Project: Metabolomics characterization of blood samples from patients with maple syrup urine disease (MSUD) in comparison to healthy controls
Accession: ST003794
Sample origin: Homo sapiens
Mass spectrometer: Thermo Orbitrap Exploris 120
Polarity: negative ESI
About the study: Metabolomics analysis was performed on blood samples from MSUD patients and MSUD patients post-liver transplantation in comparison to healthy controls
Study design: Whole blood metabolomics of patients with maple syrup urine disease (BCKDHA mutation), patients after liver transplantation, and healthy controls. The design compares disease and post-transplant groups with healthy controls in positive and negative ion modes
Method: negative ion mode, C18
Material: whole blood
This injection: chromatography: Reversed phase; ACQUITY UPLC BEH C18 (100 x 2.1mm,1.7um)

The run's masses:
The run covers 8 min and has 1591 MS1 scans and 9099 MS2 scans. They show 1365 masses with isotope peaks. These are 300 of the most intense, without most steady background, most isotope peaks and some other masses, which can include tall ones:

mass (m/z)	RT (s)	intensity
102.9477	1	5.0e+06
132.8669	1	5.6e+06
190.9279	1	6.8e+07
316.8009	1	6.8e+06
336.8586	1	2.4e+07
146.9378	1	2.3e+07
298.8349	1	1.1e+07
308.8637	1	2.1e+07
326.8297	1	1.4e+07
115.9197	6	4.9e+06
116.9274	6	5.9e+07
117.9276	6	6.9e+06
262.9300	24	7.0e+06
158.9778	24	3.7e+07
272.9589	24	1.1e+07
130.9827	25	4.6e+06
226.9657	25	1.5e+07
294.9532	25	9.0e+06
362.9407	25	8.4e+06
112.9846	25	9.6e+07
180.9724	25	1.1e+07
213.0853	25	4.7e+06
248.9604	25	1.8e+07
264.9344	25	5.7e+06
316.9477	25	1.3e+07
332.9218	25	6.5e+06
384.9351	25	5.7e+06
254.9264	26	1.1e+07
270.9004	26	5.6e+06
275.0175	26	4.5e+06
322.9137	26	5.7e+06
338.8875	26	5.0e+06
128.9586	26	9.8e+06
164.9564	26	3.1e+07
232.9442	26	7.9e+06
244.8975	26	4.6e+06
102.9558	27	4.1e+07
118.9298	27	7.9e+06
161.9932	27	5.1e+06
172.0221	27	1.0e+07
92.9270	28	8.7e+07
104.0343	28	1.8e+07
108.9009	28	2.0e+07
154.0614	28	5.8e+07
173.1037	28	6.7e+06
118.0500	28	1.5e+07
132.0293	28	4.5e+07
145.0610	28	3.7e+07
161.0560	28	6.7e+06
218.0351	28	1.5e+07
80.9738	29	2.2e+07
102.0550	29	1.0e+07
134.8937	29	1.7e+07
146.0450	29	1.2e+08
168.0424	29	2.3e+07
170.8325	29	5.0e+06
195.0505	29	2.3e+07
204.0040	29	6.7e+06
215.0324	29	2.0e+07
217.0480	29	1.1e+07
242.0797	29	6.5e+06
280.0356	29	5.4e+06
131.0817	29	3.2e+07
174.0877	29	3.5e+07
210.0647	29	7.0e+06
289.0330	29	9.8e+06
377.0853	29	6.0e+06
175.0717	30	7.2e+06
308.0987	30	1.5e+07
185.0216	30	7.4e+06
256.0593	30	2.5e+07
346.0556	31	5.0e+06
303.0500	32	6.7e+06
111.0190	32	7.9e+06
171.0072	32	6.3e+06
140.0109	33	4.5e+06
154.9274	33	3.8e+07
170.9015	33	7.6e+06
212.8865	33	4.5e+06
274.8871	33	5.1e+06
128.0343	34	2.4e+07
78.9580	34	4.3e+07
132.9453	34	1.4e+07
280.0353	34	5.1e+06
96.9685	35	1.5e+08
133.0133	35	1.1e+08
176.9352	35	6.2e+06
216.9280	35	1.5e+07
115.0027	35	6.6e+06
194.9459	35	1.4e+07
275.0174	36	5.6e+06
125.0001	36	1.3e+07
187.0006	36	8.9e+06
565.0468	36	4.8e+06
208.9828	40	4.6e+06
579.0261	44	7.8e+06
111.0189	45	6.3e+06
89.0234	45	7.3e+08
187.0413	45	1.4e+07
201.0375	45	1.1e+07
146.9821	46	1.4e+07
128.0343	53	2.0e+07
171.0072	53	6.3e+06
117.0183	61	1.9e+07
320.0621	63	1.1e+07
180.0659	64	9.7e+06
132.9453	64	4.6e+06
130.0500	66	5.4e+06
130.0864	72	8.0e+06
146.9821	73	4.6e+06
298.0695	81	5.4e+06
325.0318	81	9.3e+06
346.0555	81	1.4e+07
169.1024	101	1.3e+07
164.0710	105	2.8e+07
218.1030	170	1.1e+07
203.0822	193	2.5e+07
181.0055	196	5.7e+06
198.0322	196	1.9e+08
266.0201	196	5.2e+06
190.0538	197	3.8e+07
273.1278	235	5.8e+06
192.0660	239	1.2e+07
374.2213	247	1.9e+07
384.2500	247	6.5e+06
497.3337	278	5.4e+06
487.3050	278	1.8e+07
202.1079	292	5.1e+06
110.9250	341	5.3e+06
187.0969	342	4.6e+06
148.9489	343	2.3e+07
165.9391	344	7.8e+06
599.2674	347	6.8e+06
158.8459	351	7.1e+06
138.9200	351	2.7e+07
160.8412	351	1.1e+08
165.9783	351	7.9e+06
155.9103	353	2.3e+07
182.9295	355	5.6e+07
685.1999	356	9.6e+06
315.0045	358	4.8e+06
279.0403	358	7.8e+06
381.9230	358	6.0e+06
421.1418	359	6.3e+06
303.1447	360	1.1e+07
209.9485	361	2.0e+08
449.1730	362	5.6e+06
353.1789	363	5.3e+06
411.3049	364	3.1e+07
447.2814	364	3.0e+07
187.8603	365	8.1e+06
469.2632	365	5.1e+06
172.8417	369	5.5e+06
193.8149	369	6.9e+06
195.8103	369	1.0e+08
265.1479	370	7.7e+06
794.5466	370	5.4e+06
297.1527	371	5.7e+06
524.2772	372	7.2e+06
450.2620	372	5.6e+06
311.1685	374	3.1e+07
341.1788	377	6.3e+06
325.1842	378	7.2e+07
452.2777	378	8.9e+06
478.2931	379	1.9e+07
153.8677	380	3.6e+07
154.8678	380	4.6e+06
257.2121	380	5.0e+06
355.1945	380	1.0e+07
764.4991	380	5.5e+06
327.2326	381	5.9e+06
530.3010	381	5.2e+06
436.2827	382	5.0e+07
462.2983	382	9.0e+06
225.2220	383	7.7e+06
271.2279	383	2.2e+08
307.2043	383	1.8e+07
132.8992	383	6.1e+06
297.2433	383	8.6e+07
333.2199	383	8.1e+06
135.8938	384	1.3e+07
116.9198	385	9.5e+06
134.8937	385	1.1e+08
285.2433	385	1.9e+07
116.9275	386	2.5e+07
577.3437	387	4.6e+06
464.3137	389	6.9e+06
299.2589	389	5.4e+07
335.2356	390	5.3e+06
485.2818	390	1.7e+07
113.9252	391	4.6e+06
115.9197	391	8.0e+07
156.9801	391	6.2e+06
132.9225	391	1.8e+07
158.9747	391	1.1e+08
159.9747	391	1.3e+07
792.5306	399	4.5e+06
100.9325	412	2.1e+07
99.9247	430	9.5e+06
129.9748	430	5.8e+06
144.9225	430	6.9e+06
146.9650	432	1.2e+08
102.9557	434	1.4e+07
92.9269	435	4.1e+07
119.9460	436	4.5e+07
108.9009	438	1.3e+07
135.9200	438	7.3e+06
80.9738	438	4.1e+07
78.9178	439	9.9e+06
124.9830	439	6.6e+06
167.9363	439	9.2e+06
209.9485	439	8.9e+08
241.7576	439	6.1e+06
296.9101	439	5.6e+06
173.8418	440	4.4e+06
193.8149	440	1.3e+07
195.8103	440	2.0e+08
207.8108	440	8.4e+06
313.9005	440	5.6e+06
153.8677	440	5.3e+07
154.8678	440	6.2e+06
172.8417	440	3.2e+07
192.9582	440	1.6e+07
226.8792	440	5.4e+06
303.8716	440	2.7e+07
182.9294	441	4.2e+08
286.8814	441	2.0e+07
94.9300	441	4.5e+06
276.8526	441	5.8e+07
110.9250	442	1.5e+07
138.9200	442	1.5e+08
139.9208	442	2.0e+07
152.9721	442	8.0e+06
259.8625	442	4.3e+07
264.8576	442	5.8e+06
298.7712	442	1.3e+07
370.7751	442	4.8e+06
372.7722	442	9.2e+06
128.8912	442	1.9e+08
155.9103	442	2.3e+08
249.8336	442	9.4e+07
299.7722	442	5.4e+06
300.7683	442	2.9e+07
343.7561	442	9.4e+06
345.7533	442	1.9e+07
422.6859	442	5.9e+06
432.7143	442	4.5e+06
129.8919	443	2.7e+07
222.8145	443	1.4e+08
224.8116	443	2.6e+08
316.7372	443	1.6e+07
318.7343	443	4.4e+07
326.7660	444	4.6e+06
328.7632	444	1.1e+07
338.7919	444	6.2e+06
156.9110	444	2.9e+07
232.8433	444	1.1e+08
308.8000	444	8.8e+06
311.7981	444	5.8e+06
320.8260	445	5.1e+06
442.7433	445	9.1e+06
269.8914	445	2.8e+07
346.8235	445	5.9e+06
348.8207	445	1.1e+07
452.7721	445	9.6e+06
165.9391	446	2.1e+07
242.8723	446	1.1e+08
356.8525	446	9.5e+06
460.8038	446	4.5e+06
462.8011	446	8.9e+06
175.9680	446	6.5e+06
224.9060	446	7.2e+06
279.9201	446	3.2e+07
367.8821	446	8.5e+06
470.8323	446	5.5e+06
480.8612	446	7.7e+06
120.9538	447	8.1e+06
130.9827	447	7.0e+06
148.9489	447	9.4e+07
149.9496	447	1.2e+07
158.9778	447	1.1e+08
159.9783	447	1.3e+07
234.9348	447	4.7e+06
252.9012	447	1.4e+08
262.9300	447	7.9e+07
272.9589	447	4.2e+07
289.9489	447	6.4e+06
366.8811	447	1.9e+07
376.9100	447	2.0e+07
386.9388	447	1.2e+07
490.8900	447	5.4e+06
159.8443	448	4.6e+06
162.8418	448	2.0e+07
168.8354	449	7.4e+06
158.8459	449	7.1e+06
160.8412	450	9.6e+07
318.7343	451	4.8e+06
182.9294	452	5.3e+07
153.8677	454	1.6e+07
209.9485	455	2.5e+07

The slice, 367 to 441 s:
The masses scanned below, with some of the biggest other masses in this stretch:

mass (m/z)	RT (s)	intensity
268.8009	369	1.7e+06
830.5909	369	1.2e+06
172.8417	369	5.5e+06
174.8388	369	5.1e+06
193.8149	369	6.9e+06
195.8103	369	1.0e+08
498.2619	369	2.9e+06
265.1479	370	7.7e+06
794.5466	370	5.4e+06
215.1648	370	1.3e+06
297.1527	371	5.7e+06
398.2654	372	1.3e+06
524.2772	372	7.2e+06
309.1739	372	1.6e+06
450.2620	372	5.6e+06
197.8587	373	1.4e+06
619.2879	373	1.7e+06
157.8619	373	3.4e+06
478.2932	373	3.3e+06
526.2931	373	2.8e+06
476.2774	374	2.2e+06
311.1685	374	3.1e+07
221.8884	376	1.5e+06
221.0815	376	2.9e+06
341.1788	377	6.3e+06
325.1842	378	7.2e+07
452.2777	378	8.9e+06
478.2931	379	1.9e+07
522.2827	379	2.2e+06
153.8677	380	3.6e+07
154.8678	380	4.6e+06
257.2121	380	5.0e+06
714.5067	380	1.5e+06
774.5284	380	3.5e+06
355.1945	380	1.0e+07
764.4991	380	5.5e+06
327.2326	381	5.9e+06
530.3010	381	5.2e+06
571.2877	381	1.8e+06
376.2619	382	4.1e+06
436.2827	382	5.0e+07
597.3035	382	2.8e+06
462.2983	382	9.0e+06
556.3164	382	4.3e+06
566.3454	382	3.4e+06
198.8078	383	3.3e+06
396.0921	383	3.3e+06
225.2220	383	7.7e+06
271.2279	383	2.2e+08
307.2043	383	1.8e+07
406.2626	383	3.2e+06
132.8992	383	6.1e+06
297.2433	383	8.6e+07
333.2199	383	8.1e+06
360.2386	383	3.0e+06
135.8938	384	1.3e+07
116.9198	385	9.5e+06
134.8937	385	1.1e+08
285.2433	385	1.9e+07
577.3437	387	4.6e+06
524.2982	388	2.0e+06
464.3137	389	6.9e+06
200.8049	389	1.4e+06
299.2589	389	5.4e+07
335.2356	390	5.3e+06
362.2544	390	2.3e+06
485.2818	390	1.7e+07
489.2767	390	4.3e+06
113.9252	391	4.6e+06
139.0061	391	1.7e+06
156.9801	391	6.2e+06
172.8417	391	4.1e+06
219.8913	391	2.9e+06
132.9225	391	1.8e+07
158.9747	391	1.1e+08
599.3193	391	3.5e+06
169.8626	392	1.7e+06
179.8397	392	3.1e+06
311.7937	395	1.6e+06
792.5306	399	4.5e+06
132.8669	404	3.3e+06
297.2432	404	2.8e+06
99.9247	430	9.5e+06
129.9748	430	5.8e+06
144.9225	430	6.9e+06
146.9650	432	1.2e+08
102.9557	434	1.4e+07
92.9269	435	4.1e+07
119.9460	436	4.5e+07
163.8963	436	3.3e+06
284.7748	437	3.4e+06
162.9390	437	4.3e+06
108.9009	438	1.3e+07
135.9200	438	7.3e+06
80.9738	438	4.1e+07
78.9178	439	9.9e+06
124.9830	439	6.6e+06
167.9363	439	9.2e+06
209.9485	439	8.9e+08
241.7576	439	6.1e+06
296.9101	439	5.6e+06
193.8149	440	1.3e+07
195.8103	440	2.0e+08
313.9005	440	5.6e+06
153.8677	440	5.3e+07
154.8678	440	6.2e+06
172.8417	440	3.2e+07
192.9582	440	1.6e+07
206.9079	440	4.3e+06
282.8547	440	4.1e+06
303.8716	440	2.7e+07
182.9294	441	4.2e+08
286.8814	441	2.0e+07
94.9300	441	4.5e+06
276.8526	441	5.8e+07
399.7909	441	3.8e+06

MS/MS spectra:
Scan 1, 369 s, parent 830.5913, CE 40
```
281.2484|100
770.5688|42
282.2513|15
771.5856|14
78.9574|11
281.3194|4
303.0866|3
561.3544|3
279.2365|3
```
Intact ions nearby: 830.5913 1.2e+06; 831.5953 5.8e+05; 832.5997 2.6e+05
Lipid: PC 18:1_18:1 (C44H84NO8P, [M+HCOO]-). Chain lengths come from the fragments; sn-positions and double-bond positions are open.
Fragment ions:
771.5856 = C44H84O8P-
281.3194 = C20H41-

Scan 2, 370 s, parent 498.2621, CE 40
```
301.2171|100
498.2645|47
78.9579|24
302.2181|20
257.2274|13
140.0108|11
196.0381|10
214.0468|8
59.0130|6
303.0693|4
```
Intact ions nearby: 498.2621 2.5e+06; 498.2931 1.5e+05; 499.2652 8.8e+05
Fragments are those of a lysophosphatidylethanolamine. Mass fits LPE 20:5, C25H42NO7P, as [M-H]-. The chain is known only by its carbons and double bonds.
Fragment ions:
498.2645 = C25H41NO7P- (precursor)
214.0468 = C5H13NO6P-
140.0108 = C2H7NO4P-
78.9579 = O3P-
59.0130 = C2H3O2-

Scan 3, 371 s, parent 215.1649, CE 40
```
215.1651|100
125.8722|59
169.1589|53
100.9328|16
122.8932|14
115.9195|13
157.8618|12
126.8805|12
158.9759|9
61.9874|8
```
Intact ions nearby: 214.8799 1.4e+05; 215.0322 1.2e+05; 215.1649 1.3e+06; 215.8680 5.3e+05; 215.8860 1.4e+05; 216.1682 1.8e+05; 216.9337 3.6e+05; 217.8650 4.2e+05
The ion is C12H23O3-.

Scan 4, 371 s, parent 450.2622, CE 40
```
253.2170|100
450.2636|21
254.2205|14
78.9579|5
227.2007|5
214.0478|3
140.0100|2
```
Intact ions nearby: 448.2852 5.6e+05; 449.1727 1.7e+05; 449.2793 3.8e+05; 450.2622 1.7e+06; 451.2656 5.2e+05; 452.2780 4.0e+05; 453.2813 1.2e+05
lysophosphatidylethanolamine; LPE 16:1; C21H42NO7P; [M-H]-. The chain is known only by its carbons and double bonds.
Fragment ions:
450.2636 = C21H41NO7P- (precursor)
227.2007 = C14H27O2-
78.9579 = O3P-

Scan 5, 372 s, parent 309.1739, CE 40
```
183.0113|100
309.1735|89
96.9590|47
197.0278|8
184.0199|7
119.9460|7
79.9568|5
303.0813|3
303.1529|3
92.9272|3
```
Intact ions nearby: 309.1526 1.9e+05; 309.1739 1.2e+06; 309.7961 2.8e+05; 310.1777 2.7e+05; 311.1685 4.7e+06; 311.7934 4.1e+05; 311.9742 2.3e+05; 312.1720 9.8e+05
Tentative composition C14H29O5S-.

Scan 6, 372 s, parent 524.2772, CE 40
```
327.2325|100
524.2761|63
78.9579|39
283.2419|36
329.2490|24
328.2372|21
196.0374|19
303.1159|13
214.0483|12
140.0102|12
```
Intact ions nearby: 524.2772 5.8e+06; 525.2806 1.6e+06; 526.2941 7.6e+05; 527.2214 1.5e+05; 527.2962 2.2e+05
Fragments are those of a lysophosphatidylethanolamine. Mass fits LPE 22:6, C27H44NO7P, as [M-H]-.
Fragment ions:
524.2761 = C27H43NO7P- (precursor)
283.2419 = C21H31-
196.0374 = C5H11NO5P-
140.0102 = C2H7NO4P-
78.9579 = O3P-

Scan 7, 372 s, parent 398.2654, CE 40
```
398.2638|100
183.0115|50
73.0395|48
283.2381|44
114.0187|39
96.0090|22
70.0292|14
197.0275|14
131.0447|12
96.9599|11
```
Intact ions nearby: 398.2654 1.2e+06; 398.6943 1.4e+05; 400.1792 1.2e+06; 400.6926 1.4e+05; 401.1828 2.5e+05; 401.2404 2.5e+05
The ion is C20H36N3O5-. Class: Carboxylic acids and derivatives.
Fragment ions:
398.2638 = C20H36N3O5- (precursor)
283.2381 = C16H31N2O2-
131.0447 = C4H7N2O3-
114.0187 = C4H4NO3-
96.0090 = C4H2NO2-
73.0395 = C2H5N2O-
70.0292 = C3H4NO-

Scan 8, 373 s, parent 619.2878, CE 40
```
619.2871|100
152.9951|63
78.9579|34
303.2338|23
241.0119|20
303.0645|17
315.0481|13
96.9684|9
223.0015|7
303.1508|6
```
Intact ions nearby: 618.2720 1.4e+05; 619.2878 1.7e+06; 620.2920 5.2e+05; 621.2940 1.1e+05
The ion is C29H48O12P-.
Fragment ions:
619.2871 = C29H48O12P- (precursor)
315.0481 = C16H11O7-
303.0645 = C19H11O4-
152.9951 = C3H6O5P-
96.9684 = H2O4P-
78.9579 = O3P-

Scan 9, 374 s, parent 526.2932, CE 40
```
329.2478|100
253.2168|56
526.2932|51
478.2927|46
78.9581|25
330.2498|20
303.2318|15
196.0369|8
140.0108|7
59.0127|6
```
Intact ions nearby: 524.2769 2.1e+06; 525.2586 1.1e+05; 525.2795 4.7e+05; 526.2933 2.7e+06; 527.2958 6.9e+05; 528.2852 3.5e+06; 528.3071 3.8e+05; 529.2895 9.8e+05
Fragments are those of a lysophosphatidylethanolamine. Mass fits LPE 22:5, C27H46NO7P, as [M-H]-. Double-bond position and branching are not determined.
Fragment ions:
526.2932 = C27H45NO7P- (precursor)
303.2318 = C20H31O2-
196.0369 = C5H11NO5P-
140.0108 = C2H7NO4P-
78.9581 = O3P-
59.0127 = C2H3O2-

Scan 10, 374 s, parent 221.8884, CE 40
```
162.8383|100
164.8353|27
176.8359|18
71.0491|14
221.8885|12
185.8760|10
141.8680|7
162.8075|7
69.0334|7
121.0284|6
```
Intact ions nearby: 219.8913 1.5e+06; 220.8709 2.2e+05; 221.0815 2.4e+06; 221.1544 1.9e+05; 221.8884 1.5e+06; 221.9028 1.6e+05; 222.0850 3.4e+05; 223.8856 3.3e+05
Likely inorganic or metal-containing ion.

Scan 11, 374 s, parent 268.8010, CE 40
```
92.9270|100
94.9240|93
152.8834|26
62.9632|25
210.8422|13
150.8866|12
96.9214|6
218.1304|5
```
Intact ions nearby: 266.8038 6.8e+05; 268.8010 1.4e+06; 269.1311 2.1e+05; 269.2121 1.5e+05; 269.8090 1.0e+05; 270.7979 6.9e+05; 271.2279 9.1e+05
Likely inorganic or metal-containing ion.

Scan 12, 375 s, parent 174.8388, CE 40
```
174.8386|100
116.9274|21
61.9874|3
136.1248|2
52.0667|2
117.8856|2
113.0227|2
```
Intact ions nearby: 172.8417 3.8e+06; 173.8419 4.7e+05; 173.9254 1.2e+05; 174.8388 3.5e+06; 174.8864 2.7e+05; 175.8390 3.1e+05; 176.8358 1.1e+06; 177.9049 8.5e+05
Likely inorganic or metal-containing ion.

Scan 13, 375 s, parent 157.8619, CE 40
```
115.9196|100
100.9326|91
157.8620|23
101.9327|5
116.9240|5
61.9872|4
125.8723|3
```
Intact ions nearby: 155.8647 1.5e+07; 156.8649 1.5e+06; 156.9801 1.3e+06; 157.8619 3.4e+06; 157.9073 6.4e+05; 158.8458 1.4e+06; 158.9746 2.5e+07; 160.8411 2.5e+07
Likely inorganic or metal-containing ion.

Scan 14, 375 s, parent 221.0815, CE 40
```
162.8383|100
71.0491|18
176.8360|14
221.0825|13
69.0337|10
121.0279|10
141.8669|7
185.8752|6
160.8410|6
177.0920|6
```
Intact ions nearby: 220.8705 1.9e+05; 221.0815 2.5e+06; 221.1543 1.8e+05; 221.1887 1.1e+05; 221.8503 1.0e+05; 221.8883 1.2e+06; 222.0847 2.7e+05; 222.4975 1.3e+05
The ion is C12H13O4-. Some main peaks are unassigned, so the spectrum may be mixed.

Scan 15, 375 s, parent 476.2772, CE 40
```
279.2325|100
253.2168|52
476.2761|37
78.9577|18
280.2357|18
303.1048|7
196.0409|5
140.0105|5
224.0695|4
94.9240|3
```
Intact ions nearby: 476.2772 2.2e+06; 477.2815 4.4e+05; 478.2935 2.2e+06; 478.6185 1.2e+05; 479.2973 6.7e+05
Lipid: LPE 18:2 (C23H44NO7P, [M-H]-).
Fragment ions:
476.2761 = C23H43NO7P- (precursor)
224.0695 = C14H10NO2-
140.0105 = C2H7NO4P-
78.9577 = O3P-

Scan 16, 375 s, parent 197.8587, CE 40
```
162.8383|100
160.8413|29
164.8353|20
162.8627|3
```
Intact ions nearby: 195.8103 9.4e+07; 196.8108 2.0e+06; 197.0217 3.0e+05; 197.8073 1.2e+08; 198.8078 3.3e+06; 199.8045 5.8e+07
Likely inorganic or metal-containing ion. The spectrum may be mixed.

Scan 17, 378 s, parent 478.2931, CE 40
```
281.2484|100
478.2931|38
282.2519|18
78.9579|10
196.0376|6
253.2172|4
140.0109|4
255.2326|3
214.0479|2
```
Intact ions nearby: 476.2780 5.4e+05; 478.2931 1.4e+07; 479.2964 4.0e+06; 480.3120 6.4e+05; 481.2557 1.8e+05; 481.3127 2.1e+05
Level 3: LPE 18:1 | C23H46NO7P | [M-H]-.
Fragment ions:
478.2931 = C23H45NO7P- (precursor)
196.0376 = C5H11NO5P-
78.9579 = O3P-

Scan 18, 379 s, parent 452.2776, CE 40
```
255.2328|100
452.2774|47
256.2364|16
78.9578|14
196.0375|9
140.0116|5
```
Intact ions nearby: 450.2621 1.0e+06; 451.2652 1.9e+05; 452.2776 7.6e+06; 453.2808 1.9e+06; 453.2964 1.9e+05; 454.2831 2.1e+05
Lipid: LPE 16:0 (C21H44NO7P, [M-H]-). The spectrum gives chain length, not branching or attachment site.
Fragment ions:
452.2774 = C21H43NO7P- (precursor)
196.0375 = C5H11NO5P-
140.0116 = C2H7NO4P-
78.9578 = O3P-

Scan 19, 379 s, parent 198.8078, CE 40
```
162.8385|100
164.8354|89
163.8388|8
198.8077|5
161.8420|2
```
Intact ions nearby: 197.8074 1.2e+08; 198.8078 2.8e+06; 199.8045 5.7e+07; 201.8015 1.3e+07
Likely inorganic or metal-containing ion.

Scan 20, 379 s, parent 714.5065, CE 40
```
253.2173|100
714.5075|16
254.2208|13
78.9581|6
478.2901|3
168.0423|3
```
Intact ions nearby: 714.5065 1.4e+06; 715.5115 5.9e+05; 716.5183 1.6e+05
The ion is C39H73NO8P-. Another ion of the same compound would help confirm this.

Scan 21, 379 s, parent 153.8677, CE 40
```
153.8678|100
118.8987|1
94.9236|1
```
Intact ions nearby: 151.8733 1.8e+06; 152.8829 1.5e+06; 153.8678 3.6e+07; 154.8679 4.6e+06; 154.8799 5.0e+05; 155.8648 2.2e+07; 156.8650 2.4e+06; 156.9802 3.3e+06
Likely inorganic or metal-containing ion. This scan alone may not settle the call.

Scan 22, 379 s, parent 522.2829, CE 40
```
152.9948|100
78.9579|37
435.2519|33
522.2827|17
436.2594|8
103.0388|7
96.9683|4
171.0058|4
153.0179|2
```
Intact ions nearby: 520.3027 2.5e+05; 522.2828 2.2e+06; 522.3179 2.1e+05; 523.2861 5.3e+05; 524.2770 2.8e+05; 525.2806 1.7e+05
C24H46NO9P, seen as [M-H]-: LPS 18:1. Double-bond position and branching are not determined.
Fragment ions:
522.2827 = C24H45NO9P- (precursor)
171.0058 = C3H8O6P-
152.9948 = C3H6O5P-
96.9683 = H2O4P-
78.9579 = O3P-

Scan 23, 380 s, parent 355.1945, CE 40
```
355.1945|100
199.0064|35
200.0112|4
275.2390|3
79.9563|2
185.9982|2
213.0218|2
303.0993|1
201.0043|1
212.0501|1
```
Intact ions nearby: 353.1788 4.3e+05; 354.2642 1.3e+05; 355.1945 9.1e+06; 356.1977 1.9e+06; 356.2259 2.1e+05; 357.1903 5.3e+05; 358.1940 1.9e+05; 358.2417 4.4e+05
Ranked ion formulas (unconfirmed): C19H31O4S- 0.71. Top candidate: [M-H]- of C19H32O4S. If C19H31O4S-: assigned ions: 213.0218 C9H9O4S-, 199.0064 C8H7O4S-.

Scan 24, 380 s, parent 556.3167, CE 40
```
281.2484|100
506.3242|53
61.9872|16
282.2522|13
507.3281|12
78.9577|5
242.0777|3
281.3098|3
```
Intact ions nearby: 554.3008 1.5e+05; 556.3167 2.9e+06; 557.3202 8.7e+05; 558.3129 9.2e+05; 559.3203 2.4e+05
The ion is C26H52ClNO7P-.

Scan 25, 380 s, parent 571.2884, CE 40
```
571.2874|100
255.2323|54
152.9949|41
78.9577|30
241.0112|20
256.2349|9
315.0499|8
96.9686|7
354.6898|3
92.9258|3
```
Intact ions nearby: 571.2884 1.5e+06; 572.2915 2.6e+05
lysophosphatidylinositol; LPI 16:0; C25H49O12P; [M-H]-.
Fragment ions:
571.2874 = C25H48O12P- (precursor)
152.9949 = C3H6O5P-
96.9686 = H2O4P-
78.9577 = O3P-

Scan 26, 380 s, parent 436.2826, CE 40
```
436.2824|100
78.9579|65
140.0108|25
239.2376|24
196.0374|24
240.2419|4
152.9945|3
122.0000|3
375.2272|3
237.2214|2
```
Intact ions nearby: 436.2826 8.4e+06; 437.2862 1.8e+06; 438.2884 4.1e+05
The ion is C21H43NO6P-.
Fragment ions:
436.2824 = C21H43NO6P- (precursor)
196.0374 = C5H11NO5P-
152.9945 = C3H6O5P-
140.0108 = C2H7NO4P-
122.0000 = C2H5NO3P-
78.9579 = O3P-

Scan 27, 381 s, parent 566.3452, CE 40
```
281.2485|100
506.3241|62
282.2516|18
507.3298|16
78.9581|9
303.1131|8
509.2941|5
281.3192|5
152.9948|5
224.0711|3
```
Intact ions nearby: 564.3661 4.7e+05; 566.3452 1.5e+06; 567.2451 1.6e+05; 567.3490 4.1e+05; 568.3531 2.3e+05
lysophosphatidylcholine; LPC 18:1; C26H52NO7P; [M+HCOO]-. Double-bond position and branching are not determined.
Fragment ions:
303.1131 = C17H20O3P-
281.3192 = C20H41-
152.9948 = C3H6O5P-
78.9581 = O3P-

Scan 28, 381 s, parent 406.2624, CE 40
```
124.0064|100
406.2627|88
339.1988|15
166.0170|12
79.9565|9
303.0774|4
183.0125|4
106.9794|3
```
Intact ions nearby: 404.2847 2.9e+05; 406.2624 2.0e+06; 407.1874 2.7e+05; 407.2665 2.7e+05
C20H40NO5S-; most likely C20H41NO5S as [M-H]-. No structure assigned. Class: Fatty Acyls.
Structure candidates for C20H41NO5S [M-H]-, most likely first:
23% CCCCCCCCCCCCCCCC(O)CC(=O)NCCS(=O)(=O)O (in silico)
77% something else
Fragment ions:
406.2627 = C20H40NO5S- (precursor)
339.1988 = C19H31O3S-
166.0170 = C4H8NO4S-
124.0064 = C2H6NO3S-

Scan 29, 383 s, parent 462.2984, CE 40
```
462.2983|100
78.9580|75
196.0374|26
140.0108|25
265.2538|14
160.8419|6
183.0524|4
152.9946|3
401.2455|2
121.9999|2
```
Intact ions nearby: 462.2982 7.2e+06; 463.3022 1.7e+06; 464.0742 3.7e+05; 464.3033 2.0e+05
C23H45NO6P-; most likely C23H46NO6P as [M-H]-. No structure assigned.
Fragment ions:
462.2983 = C23H45NO6P- (precursor)
196.0374 = C5H11NO5P-
140.0108 = C2H7NO4P-
78.9580 = O3P-

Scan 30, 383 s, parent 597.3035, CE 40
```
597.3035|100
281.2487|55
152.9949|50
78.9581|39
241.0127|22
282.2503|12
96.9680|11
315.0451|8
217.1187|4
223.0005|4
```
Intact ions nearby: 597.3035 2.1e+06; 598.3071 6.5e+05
The ion is C27H50O12P-. Class: Glycerophospholipids.
Fragment ions:
597.3035 = C27H50O12P- (precursor)
223.0005 = C6H8O7P-
152.9949 = C3H6O5P-
96.9680 = H2O4P-
78.9581 = O3P-

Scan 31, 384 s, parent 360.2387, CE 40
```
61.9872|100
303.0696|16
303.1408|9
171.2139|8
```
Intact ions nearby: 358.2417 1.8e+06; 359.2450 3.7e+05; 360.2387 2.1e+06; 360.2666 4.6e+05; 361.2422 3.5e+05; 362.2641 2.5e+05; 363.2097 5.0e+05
The ion is C18H34NO6-.

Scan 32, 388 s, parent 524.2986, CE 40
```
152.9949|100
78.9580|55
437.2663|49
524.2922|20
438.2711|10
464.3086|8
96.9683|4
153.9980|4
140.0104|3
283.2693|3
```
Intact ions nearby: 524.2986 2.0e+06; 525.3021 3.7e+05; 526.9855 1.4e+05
The ion is C24H47NO9P-.
Fragment ions:
524.2922 = C24H47NO9P- (precursor)
152.9949 = C3H6O5P-
96.9683 = H2O4P-
78.9580 = O3P-

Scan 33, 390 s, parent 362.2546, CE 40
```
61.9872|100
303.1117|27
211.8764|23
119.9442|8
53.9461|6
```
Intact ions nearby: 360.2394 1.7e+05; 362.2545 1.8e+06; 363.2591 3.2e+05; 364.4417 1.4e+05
The ion is C18H36NO6-.

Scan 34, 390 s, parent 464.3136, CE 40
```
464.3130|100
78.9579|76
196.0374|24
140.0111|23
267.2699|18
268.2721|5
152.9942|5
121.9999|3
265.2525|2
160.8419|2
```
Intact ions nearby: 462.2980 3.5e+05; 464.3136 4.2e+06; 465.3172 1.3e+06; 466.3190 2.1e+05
The ion is C23H47NO6P-. Class: Glycerophospholipids.
Fragment ions:
464.3130 = C23H47NO6P- (precursor)
196.0374 = C5H11NO5P-
152.9942 = C3H6O5P-
140.0111 = C2H7NO4P-
121.9999 = C2H5NO3P-
78.9579 = O3P-

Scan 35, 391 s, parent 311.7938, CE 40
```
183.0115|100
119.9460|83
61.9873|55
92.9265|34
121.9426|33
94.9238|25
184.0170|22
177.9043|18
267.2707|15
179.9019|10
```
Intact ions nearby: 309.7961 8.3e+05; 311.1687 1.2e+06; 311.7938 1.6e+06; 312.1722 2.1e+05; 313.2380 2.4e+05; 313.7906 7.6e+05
Likely inorganic or metal-containing ion.

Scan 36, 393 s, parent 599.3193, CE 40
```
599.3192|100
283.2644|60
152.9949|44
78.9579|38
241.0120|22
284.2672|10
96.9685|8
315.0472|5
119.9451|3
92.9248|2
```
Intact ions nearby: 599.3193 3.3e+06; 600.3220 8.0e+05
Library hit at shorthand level: LPI 18:0 | C27H53O12P | [M-H]-. Branching and the place of the chain on the backbone are not determined.
Fragment ions:
599.3192 = C27H52O12P- (precursor)
315.0472 = C9H16O10P-
152.9949 = C3H6O5P-
96.9685 = H2O4P-
78.9579 = O3P-

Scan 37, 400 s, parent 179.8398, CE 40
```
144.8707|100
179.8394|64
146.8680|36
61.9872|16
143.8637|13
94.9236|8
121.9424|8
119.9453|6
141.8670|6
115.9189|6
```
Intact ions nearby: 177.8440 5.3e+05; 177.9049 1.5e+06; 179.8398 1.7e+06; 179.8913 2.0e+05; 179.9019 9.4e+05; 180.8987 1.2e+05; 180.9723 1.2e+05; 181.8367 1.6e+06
Likely inorganic or metal-containing ion.

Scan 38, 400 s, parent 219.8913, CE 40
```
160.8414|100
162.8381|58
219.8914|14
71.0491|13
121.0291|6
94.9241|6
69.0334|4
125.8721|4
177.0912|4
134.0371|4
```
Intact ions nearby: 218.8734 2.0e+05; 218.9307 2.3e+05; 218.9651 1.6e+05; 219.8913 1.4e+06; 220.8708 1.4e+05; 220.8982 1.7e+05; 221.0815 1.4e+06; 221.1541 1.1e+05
Likely inorganic or metal-containing ion.

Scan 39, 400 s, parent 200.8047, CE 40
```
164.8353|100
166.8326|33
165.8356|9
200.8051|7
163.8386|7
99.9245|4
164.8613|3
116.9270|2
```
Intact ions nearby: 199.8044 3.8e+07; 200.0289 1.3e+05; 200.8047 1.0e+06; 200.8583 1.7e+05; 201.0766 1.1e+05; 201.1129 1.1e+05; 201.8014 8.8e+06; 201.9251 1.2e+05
Likely inorganic or metal-containing ion.

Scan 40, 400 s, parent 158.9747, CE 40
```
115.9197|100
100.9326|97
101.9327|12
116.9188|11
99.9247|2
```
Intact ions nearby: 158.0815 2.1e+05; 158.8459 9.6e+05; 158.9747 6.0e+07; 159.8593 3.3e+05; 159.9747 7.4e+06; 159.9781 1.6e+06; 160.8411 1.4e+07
Likely inorganic or metal-containing ion.

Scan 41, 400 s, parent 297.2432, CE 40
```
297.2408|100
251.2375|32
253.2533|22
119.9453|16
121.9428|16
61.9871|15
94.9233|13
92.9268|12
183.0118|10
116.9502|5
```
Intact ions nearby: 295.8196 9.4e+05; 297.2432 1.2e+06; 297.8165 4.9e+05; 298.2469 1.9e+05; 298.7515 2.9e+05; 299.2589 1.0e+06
Tentative composition C18H33O3-.

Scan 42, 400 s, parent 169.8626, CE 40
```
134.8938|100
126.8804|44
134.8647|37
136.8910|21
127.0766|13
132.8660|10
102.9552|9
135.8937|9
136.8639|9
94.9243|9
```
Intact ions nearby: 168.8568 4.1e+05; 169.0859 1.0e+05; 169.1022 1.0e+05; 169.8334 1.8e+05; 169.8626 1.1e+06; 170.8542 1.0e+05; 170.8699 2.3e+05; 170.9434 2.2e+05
Likely inorganic or metal-containing ion.

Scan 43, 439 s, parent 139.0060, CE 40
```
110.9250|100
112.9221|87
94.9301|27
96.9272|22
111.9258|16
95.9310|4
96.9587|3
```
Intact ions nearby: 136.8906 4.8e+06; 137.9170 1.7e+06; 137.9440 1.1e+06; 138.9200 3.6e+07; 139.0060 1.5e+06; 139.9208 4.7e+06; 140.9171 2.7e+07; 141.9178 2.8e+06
Likely inorganic or metal-containing ion. The spectrum may be mixed.

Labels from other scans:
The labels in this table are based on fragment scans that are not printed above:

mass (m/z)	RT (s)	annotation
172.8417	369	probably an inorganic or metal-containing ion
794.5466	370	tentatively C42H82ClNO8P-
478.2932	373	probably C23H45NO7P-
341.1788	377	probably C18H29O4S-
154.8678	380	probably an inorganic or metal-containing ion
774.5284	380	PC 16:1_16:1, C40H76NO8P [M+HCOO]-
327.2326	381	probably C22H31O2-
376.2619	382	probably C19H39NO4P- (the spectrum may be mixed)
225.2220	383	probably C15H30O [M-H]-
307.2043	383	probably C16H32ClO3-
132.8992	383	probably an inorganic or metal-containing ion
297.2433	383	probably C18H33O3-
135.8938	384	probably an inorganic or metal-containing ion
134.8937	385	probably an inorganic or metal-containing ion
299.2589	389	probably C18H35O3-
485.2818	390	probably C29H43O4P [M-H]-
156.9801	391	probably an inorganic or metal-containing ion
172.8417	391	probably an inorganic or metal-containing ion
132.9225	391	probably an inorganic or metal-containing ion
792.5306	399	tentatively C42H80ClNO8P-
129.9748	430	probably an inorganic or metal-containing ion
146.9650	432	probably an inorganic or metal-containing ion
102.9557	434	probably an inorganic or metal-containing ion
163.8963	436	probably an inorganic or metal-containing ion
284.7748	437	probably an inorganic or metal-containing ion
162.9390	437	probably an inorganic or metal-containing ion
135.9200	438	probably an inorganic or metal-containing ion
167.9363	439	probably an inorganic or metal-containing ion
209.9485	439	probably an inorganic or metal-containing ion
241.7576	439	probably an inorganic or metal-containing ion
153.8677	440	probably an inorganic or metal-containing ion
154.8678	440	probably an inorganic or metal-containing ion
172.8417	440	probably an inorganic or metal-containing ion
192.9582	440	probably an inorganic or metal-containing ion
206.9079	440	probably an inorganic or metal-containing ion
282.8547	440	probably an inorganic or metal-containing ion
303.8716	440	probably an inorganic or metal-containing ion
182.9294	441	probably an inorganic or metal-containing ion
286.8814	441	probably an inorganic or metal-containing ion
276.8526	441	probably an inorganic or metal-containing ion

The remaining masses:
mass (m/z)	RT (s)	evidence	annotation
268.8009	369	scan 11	probably an inorganic or metal-containing ion
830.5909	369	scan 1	PC 18:1_18:1, C44H84NO8P [M+HCOO]-
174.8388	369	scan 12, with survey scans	probably an isotope peak of 172.8417
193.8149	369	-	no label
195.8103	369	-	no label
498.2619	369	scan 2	LPE 20:5, C25H42NO7P [M-H]-
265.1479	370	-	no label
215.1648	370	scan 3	probably C12H23O3-
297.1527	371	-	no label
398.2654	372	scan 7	C20H36N3O5-
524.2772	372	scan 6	LPE 22:6, C27H44NO7P [M-H]-
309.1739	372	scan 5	tentatively C14H29O5S-
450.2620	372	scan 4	LPE 16:1, C21H42NO7P [M-H]-
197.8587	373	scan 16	probably an inorganic or metal-containing ion
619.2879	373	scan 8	C29H48O12P-
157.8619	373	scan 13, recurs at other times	probably an inorganic or metal-containing ion (perhaps background, or a peak's tail)
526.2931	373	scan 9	LPE 22:5, C27H46NO7P [M-H]-
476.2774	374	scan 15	LPE 18:2, C23H44NO7P [M-H]-
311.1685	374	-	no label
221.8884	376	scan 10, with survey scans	probably an isotope peak of 219.8913
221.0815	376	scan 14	probably C12H13O4- (the spectrum may be mixed)
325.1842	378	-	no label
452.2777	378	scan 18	LPE 16:0, C21H44NO7P [M-H]-
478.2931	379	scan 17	LPE 18:1, C23H46NO7P [M-H]-
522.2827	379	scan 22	putatively LPS 18:1, C24H46NO9P [M-H]-
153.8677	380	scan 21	probably an inorganic or metal-containing ion
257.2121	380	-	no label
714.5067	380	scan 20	probably C39H73NO8P-
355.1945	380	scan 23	no label
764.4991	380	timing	probably [M+Cl]- of the molecule that gives 774.5284 (PC 16:1_16:1)
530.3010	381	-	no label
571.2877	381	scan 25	LPI 16:0, C25H49O12P [M-H]-
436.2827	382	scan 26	C21H43NO6P-
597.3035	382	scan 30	C27H50O12P-
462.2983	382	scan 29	probably C23H46NO6P [M-H]-
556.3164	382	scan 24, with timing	probably [M+Cl]- of the molecule that gives 566.3454 (LPC 18:1)
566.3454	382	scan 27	LPC 18:1, C26H52NO7P [M+HCOO]-
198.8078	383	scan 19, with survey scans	probably an isotope peak of 195.8103
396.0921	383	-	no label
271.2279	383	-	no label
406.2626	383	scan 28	probably C20H41NO5S [M-H]-
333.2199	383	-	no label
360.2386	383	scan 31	C18H34NO6-
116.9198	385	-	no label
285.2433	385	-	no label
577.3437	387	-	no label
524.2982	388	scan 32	C24H47NO9P-
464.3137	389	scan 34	C23H47NO6P-
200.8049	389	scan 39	probably an inorganic or metal-containing ion
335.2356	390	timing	probably [M+Cl]- of the molecule that gives 299.2589 (C18H36O3)
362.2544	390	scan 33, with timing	probably [M+NO3]- of the molecule that gives 299.2589 (C18H36O3)
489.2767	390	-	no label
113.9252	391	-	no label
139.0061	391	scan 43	probably an inorganic or metal-containing ion
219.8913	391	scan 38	probably an inorganic or metal-containing ion
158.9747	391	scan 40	probably an inorganic or metal-containing ion
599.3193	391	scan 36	putatively LPI 18:0, C27H53O12P [M-H]-
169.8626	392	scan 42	probably an inorganic or metal-containing ion
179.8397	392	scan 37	probably an inorganic or metal-containing ion
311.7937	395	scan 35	probably an inorganic or metal-containing ion
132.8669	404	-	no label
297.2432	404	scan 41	tentatively C18H33O3-
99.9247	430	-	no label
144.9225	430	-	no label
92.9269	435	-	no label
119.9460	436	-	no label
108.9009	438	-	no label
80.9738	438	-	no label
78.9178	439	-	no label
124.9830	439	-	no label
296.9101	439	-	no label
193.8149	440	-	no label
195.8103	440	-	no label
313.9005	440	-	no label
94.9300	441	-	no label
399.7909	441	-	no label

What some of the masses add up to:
- At 380 s, 2 masses probably come from one molecule, PC 16:1_16:1 (C40H76NO8P): 774.5284 [M+HCOO]- and 764.4991 [M+Cl]-.
- At 382 s, 2 masses probably come from one molecule, LPC 18:1 (C26H52NO7P): 566.3454 [M+HCOO]- and 556.3164 [M+Cl]-.
- At 389 s, 3 masses probably come from one molecule, C18H36O3: 299.2589 [M-H]-, 335.2356 [M+Cl]- and 362.2544 [M+NO3]-.